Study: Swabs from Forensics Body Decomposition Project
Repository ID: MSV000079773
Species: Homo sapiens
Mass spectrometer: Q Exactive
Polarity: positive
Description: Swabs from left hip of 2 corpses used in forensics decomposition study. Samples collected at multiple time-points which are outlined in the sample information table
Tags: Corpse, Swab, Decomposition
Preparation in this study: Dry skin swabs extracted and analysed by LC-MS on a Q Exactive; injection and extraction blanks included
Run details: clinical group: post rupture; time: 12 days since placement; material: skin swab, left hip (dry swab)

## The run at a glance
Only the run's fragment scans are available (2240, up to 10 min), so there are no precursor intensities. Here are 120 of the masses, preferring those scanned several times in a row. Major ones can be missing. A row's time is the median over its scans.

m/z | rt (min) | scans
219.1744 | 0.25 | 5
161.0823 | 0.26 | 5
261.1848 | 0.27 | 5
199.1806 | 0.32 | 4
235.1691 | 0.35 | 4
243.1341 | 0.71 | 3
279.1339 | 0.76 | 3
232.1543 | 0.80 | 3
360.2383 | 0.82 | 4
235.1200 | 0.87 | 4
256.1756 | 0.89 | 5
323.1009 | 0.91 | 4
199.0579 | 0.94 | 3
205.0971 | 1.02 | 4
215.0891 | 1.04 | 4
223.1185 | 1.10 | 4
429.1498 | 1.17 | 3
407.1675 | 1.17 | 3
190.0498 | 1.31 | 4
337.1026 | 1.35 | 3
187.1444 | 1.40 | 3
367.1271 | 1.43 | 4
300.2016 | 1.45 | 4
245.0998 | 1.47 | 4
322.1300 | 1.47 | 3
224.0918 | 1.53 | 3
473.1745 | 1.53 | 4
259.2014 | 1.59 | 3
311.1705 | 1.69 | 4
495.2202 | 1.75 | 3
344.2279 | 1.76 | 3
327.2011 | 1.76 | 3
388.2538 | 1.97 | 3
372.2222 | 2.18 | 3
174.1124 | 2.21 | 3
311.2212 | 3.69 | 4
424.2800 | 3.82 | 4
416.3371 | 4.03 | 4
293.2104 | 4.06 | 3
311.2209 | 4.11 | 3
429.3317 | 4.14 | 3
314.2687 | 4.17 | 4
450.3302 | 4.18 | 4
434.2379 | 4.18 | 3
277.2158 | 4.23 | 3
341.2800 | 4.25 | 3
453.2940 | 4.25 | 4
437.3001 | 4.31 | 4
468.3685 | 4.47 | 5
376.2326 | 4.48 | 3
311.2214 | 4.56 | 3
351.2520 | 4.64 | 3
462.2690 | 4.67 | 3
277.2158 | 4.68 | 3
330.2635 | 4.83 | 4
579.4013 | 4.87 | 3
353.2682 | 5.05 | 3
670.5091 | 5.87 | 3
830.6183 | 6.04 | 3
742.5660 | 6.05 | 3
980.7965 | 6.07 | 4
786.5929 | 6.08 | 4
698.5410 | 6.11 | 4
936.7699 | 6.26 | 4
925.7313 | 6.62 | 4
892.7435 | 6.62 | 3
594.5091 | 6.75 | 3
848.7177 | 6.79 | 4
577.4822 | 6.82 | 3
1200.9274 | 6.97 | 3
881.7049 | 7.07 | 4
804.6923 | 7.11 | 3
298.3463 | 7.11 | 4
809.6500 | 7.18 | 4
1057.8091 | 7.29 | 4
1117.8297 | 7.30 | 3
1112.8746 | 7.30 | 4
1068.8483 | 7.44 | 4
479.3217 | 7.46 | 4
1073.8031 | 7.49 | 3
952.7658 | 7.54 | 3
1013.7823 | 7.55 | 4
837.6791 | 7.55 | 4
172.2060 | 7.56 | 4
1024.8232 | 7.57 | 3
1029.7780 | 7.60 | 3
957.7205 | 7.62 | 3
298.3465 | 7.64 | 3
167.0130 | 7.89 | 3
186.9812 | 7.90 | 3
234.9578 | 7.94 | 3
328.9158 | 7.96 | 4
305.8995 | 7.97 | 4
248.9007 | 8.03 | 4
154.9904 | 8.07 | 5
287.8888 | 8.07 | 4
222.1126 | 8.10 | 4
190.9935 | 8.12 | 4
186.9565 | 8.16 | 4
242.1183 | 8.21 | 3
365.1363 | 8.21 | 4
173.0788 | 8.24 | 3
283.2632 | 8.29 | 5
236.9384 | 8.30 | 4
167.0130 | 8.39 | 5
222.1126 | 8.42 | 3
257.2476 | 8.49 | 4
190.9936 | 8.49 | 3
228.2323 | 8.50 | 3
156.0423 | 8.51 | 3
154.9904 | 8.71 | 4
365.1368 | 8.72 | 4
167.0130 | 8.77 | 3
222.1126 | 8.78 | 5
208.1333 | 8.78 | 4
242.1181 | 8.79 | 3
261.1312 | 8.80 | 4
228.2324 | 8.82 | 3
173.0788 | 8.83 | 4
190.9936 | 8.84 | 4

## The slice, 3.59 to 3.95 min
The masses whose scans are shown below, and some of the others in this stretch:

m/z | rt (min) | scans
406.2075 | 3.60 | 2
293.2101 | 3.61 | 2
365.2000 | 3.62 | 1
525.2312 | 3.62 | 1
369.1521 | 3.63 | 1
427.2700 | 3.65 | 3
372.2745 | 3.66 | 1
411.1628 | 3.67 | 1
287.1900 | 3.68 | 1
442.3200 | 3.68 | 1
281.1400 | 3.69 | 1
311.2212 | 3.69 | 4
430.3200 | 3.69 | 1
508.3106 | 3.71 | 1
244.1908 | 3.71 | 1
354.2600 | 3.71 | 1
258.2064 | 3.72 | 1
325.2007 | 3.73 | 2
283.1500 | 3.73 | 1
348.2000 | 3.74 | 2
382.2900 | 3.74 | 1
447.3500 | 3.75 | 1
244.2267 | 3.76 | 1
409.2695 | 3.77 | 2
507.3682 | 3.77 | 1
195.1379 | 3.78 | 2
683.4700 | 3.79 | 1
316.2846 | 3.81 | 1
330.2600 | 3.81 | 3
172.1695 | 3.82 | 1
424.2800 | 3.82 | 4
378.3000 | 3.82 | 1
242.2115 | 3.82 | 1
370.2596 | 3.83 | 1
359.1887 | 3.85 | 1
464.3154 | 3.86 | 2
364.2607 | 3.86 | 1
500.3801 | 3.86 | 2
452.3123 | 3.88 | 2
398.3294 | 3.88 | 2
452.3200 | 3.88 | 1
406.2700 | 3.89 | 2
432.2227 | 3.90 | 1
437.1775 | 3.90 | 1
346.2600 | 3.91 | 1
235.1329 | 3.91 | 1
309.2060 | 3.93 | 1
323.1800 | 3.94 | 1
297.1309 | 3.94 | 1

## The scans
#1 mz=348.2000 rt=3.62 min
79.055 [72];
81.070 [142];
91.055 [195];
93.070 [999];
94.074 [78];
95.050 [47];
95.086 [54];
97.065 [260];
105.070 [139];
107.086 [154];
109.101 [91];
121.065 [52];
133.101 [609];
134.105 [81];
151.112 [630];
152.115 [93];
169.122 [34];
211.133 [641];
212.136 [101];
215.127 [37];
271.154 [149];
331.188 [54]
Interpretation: Likely formula C16H26O7 ([M+NH4]+, ion C16H30NO7+). Confidence 0.99.
Fragment ions:
m/z 79.055 C6H7+
m/z 81.070 C6H9+
m/z 91.055 C7H7+
m/z 93.070 C7H9+
m/z 95.050 C6H7O+
m/z 95.086 C7H11+
m/z 97.065 C6H9O+
m/z 105.070 C8H9+
m/z 107.086 C8H11+
m/z 109.101 C8H13+
m/z 121.065 C8H9O+
m/z 151.112 C10H15O+
m/z 211.133 C12H19O3+
m/z 271.154 C14H23O5+ loss of C2H7NO2

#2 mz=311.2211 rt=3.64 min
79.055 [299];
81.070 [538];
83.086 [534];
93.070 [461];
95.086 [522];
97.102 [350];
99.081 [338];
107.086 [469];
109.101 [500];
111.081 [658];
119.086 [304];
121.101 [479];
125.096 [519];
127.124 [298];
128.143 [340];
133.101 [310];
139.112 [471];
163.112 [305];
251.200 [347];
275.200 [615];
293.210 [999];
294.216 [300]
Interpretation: Mass differences fit H2O to 293.210, 2 H2O to 275.200, C2H4O2 to 251.200. Low-mass fragments fit 128.143 C8H18N+, 121.101 C9H13+, 119.086 C9H11+, 109.101 C8H13+, 107.086 C8H11+, 99.081 C6H11O+, 97.102 C7H13+, 95.086 C7H11+, 93.070 C7H9+, 83.086 C6H11+, 81.070 C6H9+, 79.055 C6H7+. No confident formula. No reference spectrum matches.

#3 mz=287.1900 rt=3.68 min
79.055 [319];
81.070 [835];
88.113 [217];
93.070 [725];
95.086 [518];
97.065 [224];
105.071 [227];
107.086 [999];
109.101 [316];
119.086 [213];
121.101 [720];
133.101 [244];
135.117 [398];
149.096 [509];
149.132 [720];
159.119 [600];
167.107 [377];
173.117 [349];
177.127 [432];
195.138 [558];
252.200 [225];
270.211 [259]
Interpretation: Low-mass fragments fit 149.132 C11H17+, 135.117 C10H15+, 121.101 C9H13+, 109.101 C8H13+, 107.086 C8H11+, 97.065 C6H9O+, 95.086 C7H11+, 93.070 C7H9+, 88.113 C5H14N+, 81.070 C6H9+, 79.055 C6H7+. No confident formula. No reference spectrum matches.

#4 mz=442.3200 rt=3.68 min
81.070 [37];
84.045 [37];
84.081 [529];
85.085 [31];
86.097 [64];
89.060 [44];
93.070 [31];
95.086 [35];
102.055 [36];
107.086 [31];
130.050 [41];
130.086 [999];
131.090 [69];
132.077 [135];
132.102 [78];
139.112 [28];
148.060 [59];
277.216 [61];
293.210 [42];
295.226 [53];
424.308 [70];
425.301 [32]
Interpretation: Low-mass fragments fit 86.097 C5H12N+, 84.081 C5H10N+. Often a marker: 84.081 (lysine or pipecolate immonium); isomers are possible. No confident formula. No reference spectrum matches.

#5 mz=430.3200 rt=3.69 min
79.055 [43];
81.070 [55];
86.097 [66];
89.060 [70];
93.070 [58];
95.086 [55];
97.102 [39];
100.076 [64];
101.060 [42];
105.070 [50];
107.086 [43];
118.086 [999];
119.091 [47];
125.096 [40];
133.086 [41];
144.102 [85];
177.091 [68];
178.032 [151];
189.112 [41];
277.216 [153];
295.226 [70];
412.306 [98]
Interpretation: Low-mass fragments fit 118.086 C5H12NO2+, 95.086 C7H11+, 93.070 C7H9+, 89.060 C4H9O2+, 86.097 C5H12N+, 81.070 C6H9+. No confident formula. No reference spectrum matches.

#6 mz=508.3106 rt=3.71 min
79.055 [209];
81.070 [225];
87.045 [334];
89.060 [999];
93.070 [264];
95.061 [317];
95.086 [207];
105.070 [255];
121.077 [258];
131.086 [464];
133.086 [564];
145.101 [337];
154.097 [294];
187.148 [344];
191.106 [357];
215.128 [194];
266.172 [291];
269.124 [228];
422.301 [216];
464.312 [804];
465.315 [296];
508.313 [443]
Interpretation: Low-mass fragments fit 154.097 C7H12N3O+, 145.101 C11H13+, 131.086 C10H11+, 105.070 C8H9+, 95.086 C7H11+, 95.061 C5H7N2+, 93.070 C7H9+, 89.060 C4H9O2+, 87.045 C4H7O2+, 81.070 C6H9+, 79.055 C6H7+. Often a marker: 89.060 (polyethylene glycol unit); isomers are possible. No confident formula. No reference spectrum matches.

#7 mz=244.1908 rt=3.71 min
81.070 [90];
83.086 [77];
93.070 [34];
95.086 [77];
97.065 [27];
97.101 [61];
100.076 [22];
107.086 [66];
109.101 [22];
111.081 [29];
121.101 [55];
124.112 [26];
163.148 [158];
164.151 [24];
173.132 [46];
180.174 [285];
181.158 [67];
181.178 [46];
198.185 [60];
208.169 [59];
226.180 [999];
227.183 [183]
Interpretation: Likely formula C13H25NO3 ([M+H]+, ion C13H26NO3+). Confidence 0.97. Class: Fatty Acyls.
Candidates for C13H25NO3 [M+H]+, with the chance of each:
13-amino-13-oxotridecanoic acid, NC(=O)CCCCCCCCCCCC(=O)O (in silico), p=21%
other, p=79%
Fragment ions:
m/z 81.070 C6H9+
m/z 83.086 C6H11+
m/z 95.086 C7H11+
m/z 97.101 C7H13+
m/z 107.086 C8H11+
m/z 121.101 C9H13+
m/z 163.148 C12H19+
m/z 173.132 C13H17+
m/z 180.174 C12H22N+ loss of CH2O2 + H2O
m/z 181.158 C12H21O+ loss of CH5NO2
m/z 198.185 C12H24NO+ loss of CH2O2
m/z 208.169 C13H22NO+ loss of 2 H2O
m/z 226.180 C13H24NO2+ loss of H2O

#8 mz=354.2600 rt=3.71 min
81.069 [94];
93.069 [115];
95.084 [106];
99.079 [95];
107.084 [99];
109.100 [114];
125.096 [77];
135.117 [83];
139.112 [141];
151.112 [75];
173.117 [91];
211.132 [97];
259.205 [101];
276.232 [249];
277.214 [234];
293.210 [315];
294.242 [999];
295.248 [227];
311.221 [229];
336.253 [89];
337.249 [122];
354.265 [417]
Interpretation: Low-mass fragments fit 135.117 C10H15+. No confident formula. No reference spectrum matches.

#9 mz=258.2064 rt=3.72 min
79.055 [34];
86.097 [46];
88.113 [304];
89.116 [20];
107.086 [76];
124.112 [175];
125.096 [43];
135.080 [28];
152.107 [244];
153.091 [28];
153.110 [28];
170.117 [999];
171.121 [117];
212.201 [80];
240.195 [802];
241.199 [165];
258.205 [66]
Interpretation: Likely formula C14H27NO3 ([M+H]+, ion C14H28NO3+). Confidence 0.99. Class: Fatty Acyls.
Candidates for C14H27NO3 [M+H]+, with the chance of each:
9-oxo-9-(pentylamino)nonanoic acid, CCCCCNC(=O)CCCCCCCC(=O)O, p=26%
CCC(C)CNC(=O)CCCCCCCC(=O)O (in silico), p=7%
other, p=67%
Fragment ions:
m/z 86.097 C5H12N+
m/z 88.113 C5H14N+
m/z 107.086 C8H11+
m/z 124.112 C8H14N+
m/z 125.096 C8H13O+
m/z 170.117 C9H16NO2+ loss of C5H12O
m/z 212.201 C13H26NO+ loss of CH2O2
m/z 240.195 C14H26NO2+ loss of H2O
m/z 258.205 C14H28NO3+ (precursor)

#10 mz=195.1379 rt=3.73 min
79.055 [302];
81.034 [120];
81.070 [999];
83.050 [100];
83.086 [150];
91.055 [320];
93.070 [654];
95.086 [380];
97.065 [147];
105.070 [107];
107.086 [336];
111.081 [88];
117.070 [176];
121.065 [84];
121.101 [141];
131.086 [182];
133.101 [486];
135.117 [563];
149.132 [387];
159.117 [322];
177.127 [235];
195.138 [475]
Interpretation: The ion is C12H19O2+. Confidence 1.00.
Fragment ions:
m/z 79.055 C6H7+
m/z 81.034 C5H5O+
m/z 81.070 C6H9+
m/z 83.050 C5H7O+
m/z 83.086 C6H11+
m/z 91.055 C7H7+
m/z 93.070 C7H9+
m/z 95.086 C7H11+
m/z 97.065 C6H9O+ loss of C6H10O
m/z 105.070 C8H9+ loss of C4H10O2
m/z 107.086 C8H11+ loss of C4H8O2
m/z 111.081 C7H11O+ loss of C5H8O
m/z 117.070 C9H9+
m/z 121.065 C8H9O+ loss of C4H10O
m/z 121.101 C9H13+ loss of C3H6O2
m/z 131.086 C10H11+
m/z 135.117 C10H15+ loss of C2H4O2
m/z 149.132 C11H17+ loss of CH2O2
m/z 159.117 C12H15+ loss of 2 H2O
m/z 177.127 C12H17O+ loss of H2O
m/z 195.138 C12H19O2+ (precursor)

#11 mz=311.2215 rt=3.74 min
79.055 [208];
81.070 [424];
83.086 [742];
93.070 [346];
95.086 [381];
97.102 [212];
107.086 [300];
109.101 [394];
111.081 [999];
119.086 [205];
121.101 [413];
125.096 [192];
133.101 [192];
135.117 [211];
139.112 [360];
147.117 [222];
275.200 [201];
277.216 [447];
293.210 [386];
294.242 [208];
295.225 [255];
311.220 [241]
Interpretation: The ion is C18H31O4+. Confidence 1.00.
Fragment ions:
m/z 79.055 C6H7+
m/z 81.070 C6H9+
m/z 83.086 C6H11+
m/z 93.070 C7H9+
m/z 95.086 C7H11+
m/z 97.102 C7H13+
m/z 107.086 C8H11+
m/z 109.101 C8H13+
m/z 111.081 C7H11O+
m/z 119.086 C9H11+
m/z 121.101 C9H13+
m/z 125.096 C8H13O+
m/z 135.117 C10H15+
m/z 139.112 C9H15O+
m/z 147.117 C11H15+
m/z 275.200 C18H27O2+ loss of 2 H2O
m/z 293.210 C18H29O3+ loss of H2O
m/z 311.220 C18H31O4+ (precursor)

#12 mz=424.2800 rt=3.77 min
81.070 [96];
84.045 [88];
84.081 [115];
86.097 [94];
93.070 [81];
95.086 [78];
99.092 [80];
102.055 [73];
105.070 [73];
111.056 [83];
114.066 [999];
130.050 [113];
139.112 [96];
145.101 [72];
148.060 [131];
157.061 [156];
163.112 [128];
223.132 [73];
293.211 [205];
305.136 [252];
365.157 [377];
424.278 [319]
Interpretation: Best ion formula, uncertain: C22H38N3O5+. Confidence 0.55.
Fragment ions:
m/z 81.070 C6H9+
m/z 84.045 C4H6NO+
m/z 84.081 C5H10N+
m/z 86.097 C5H12N+
m/z 93.070 C7H9+
m/z 95.086 C7H11+
m/z 99.092 C5H11N2+
m/z 102.055 C4H8NO2+
m/z 105.070 C8H9+
m/z 111.056 C5H7N2O+
m/z 114.066 C4H8N3O+
m/z 130.050 C5H8NO3+
m/z 139.112 C9H15O+
m/z 145.101 C11H13+
m/z 148.060 C5H10NO4+
m/z 157.061 C6H9N2O3+
m/z 163.112 C11H15O+
m/z 223.132 C13H19O3+
m/z 293.211 C18H29O3+
m/z 424.278 C22H38N3O5+ (precursor)

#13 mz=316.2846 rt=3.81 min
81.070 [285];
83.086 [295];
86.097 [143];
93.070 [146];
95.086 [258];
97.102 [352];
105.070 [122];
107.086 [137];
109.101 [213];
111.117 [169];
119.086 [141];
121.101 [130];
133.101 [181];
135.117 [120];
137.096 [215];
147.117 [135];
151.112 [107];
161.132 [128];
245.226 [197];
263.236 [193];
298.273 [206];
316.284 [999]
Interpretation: The ion is C18H38NO3+. Confidence 0.97.
Fragment ions:
m/z 81.070 C6H9+
m/z 83.086 C6H11+
m/z 93.070 C7H9+
m/z 95.086 C7H11+
m/z 97.102 C7H13+
m/z 105.070 C8H9+
m/z 107.086 C8H11+
m/z 109.101 C8H13+
m/z 111.117 C8H15+
m/z 119.086 C9H11+
m/z 121.101 C9H13+
m/z 135.117 C10H15+
m/z 137.096 C9H13O+
m/z 147.117 C11H15+
m/z 151.112 C10H15O+
m/z 161.132 C12H17+
m/z 245.226 C18H29+
m/z 263.236 C18H31O+ loss of 2 H2O + NH3
m/z 298.273 C18H36NO2+ loss of H2O
m/z 316.284 C18H38NO3+ (precursor)

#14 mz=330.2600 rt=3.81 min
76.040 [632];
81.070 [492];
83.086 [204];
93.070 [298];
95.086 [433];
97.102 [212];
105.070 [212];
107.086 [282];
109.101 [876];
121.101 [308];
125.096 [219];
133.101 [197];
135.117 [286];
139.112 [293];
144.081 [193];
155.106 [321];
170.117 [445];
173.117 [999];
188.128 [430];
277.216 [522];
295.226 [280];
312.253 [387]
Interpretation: Low-mass fragments fit 121.101 C9H13+, 109.101 C8H13+, 107.086 C8H11+, 105.070 C8H9+, 97.102 C7H13+, 95.086 C7H11+, 93.070 C7H9+, 83.086 C6H11+, 81.070 C6H9+, 76.040 C2H6NO2+. No confident formula. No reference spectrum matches.

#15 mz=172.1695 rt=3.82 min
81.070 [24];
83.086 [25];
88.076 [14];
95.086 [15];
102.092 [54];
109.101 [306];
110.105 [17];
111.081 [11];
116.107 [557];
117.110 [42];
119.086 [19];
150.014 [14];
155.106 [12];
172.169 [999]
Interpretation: Likely formula C10H21NO ([M+H]+, ion C10H22NO+). Confidence 0.98.
Fragment ions:
m/z 81.070 C6H9+
m/z 83.086 C6H11+ loss of C4H11NO
m/z 102.092 C5H12NO+ loss of C5H10
m/z 109.101 C8H13+
m/z 116.107 C6H14NO+ loss of C4H8
m/z 172.169 C10H22NO+ (precursor)

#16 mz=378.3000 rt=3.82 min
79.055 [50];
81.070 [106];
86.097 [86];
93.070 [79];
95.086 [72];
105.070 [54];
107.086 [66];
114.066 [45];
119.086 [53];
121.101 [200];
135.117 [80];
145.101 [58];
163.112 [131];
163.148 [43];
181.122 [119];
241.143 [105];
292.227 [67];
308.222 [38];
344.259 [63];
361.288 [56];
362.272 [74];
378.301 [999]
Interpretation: The ion is C23H40NO3+. Confidence 0.90.
Fragment ions:
m/z 79.055 C6H7+
m/z 81.070 C6H9+
m/z 86.097 C5H12N+
m/z 93.070 C7H9+
m/z 95.086 C7H11+
m/z 105.070 C8H9+
m/z 107.086 C8H11+
m/z 119.086 C9H11+
m/z 121.101 C9H13+
m/z 135.117 C10H15+
m/z 145.101 C11H13+
m/z 163.112 C11H15O+
m/z 163.148 C12H19+
m/z 181.122 C11H17O2+
m/z 292.227 C18H30NO2+ loss of C5H10O
m/z 308.222 C18H30NO3+ loss of C5H10
m/z 344.259 C22H34NO2+
m/z 362.272 C22H36NO3+ loss of CH4
m/z 378.301 C23H40NO3+ (precursor)

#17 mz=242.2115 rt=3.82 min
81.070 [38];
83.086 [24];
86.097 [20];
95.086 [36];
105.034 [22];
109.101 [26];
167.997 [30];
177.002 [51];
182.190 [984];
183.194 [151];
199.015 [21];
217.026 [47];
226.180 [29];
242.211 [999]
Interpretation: Likely formula C14H27NO2 ([M+H]+, ion C14H28NO2+). Confidence 0.91.
Fragment ions:
m/z 182.190 C12H24N+ loss of C2H4O2
m/z 242.211 C14H28NO2+ (precursor)

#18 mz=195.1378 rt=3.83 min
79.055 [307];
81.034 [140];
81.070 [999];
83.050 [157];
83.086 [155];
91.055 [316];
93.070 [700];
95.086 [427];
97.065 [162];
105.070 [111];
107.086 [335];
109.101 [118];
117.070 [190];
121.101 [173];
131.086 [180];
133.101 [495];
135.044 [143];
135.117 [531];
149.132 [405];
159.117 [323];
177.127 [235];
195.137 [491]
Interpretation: The ion is C12H19O2+. Confidence 1.00.
Fragment ions:
m/z 79.055 C6H7+
m/z 81.034 C5H5O+
m/z 81.070 C6H9+
m/z 83.050 C5H7O+
m/z 83.086 C6H11+
m/z 91.055 C7H7+
m/z 93.070 C7H9+
m/z 95.086 C7H11+
m/z 97.065 C6H9O+ loss of C6H10O
m/z 105.070 C8H9+ loss of C4H10O2
m/z 107.086 C8H11+ loss of C4H8O2
m/z 109.101 C8H13+ loss of C4H6O2
m/z 117.070 C9H9+
m/z 121.101 C9H13+ loss of C3H6O2
m/z 131.086 C10H11+
m/z 135.117 C10H15+ loss of C2H4O2
m/z 149.132 C11H17+ loss of CH2O2
m/z 159.117 C12H15+ loss of 2 H2O
m/z 177.127 C12H17O+ loss of H2O
m/z 195.137 C12H19O2+ (precursor)

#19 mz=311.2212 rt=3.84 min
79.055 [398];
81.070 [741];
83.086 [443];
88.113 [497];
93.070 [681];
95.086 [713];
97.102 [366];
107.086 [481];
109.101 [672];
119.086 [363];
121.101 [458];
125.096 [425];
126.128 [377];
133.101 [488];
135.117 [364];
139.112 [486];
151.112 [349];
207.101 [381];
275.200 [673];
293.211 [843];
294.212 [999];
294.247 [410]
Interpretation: The ion is C18H31O4+. Confidence 1.00.
Fragment ions:
m/z 79.055 C6H7+
m/z 81.070 C6H9+
m/z 83.086 C6H11+
m/z 93.070 C7H9+
m/z 95.086 C7H11+
m/z 97.102 C7H13+
m/z 107.086 C8H11+
m/z 109.101 C8H13+
m/z 119.086 C9H11+
m/z 121.101 C9H13+
m/z 125.096 C8H13O+
m/z 135.117 C10H15+
m/z 139.112 C9H15O+
m/z 151.112 C10H15O+
m/z 275.200 C18H27O2+ loss of 2 H2O
m/z 293.211 C18H29O3+ loss of H2O

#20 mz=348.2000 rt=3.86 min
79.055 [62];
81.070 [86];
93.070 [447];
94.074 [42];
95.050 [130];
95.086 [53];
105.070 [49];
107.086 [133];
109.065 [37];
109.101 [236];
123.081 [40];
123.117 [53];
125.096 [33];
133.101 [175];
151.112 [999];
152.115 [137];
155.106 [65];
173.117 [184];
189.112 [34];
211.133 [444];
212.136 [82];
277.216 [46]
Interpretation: Likely formula C16H26O7 ([M+NH4]+, ion C16H30NO7+). Confidence 0.98.
Fragment ions:
m/z 79.055 C6H7+
m/z 81.070 C6H9+
m/z 93.070 C7H9+
m/z 95.050 C6H7O+
m/z 95.086 C7H11+
m/z 105.070 C8H9+
m/z 107.086 C8H11+
m/z 109.101 C8H13+
m/z 123.117 C9H15+
m/z 151.112 C10H15O+
m/z 155.106 C9H15O2+
m/z 173.117 C9H17O3+
m/z 211.133 C12H19O3+

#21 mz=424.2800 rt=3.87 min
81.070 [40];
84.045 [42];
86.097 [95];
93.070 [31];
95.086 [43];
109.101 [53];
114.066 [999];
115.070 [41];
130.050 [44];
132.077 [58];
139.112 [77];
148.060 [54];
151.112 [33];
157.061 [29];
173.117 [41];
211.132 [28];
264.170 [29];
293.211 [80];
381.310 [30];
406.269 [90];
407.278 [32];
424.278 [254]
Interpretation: Best ion formula, uncertain: C22H38N3O5+. Confidence 0.55.
Fragment ions:
m/z 84.045 C4H6NO+
m/z 86.097 C5H12N+
m/z 95.086 C7H11+
m/z 109.101 C8H13+
m/z 114.066 C4H8N3O+
m/z 130.050 C5H8NO3+
m/z 132.077 C4H10N3O2+
m/z 139.112 C9H15O+
m/z 148.060 C5H10NO4+
m/z 173.117 C9H17O3+
m/z 406.269 C22H36N3O4+ loss of H2O
m/z 424.278 C22H38N3O5+ (precursor)

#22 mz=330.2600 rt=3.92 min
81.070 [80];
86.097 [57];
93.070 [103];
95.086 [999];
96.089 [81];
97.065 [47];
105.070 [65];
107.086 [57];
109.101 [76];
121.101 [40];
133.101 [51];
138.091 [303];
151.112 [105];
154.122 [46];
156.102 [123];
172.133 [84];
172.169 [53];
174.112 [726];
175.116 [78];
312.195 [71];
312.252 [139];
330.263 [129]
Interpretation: Low-mass fragments fit 109.101 C8H13+, 107.086 C8H11+, 105.070 C8H9+, 95.086 C7H11+, 93.070 C7H9+, 86.097 C5H12N+, 81.070 C6H9+. No confident formula. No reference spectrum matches.

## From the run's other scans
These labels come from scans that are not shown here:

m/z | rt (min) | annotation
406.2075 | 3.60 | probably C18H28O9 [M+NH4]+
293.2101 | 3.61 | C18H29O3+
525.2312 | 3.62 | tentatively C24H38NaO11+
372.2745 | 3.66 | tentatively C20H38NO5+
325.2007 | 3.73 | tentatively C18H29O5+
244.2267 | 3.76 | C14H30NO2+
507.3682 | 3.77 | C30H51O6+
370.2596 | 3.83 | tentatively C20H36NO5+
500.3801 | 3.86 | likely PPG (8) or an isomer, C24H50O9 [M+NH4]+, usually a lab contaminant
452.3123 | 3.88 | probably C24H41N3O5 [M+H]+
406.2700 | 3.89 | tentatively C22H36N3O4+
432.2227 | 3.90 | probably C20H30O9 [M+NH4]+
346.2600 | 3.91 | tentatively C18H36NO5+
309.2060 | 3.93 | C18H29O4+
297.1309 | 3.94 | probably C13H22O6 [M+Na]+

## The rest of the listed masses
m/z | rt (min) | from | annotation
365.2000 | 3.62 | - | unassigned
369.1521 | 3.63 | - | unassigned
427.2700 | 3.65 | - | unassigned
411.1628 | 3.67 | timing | probably [M+Na]+ of the molecule that gives 406.2075 (C18H28O9)
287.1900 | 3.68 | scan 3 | unassigned
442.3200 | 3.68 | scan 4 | unassigned
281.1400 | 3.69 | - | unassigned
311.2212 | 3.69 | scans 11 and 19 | C18H31O4+
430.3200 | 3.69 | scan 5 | unassigned
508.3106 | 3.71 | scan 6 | unassigned
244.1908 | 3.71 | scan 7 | probably C13H25NO3 [M+H]+
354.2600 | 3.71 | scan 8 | unassigned
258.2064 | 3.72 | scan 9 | probably C14H27NO3 [M+H]+
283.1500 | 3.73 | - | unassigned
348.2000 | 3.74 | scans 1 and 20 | probably C16H26O7 [M+NH4]+
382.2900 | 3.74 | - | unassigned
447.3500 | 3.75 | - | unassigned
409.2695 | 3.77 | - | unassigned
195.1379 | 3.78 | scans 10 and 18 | C12H19O2+
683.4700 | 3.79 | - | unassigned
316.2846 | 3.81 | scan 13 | C18H38NO3+
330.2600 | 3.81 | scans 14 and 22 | unassigned
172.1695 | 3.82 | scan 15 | probably C10H21NO [M+H]+
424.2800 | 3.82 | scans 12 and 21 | tentatively C22H38N3O5+
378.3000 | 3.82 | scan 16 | C23H40NO3+
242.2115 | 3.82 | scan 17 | probably C14H27NO2 [M+H]+
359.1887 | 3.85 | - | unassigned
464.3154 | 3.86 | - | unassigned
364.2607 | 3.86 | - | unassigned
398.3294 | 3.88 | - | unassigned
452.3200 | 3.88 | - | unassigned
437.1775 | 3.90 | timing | probably [M+Na]+ of the molecule that gives 432.2227 (C20H30O9)
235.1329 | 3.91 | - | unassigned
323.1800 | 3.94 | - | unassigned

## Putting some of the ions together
- At 3.60 min, 2 masses probably come from one molecule, C18H28O9: 406.2075 [M+NH4]+ and 411.1628 [M+Na]+.
- At 3.90 min, 2 masses probably come from one molecule, C20H30O9: 432.2227 [M+NH4]+ and 437.1775 [M+Na]+.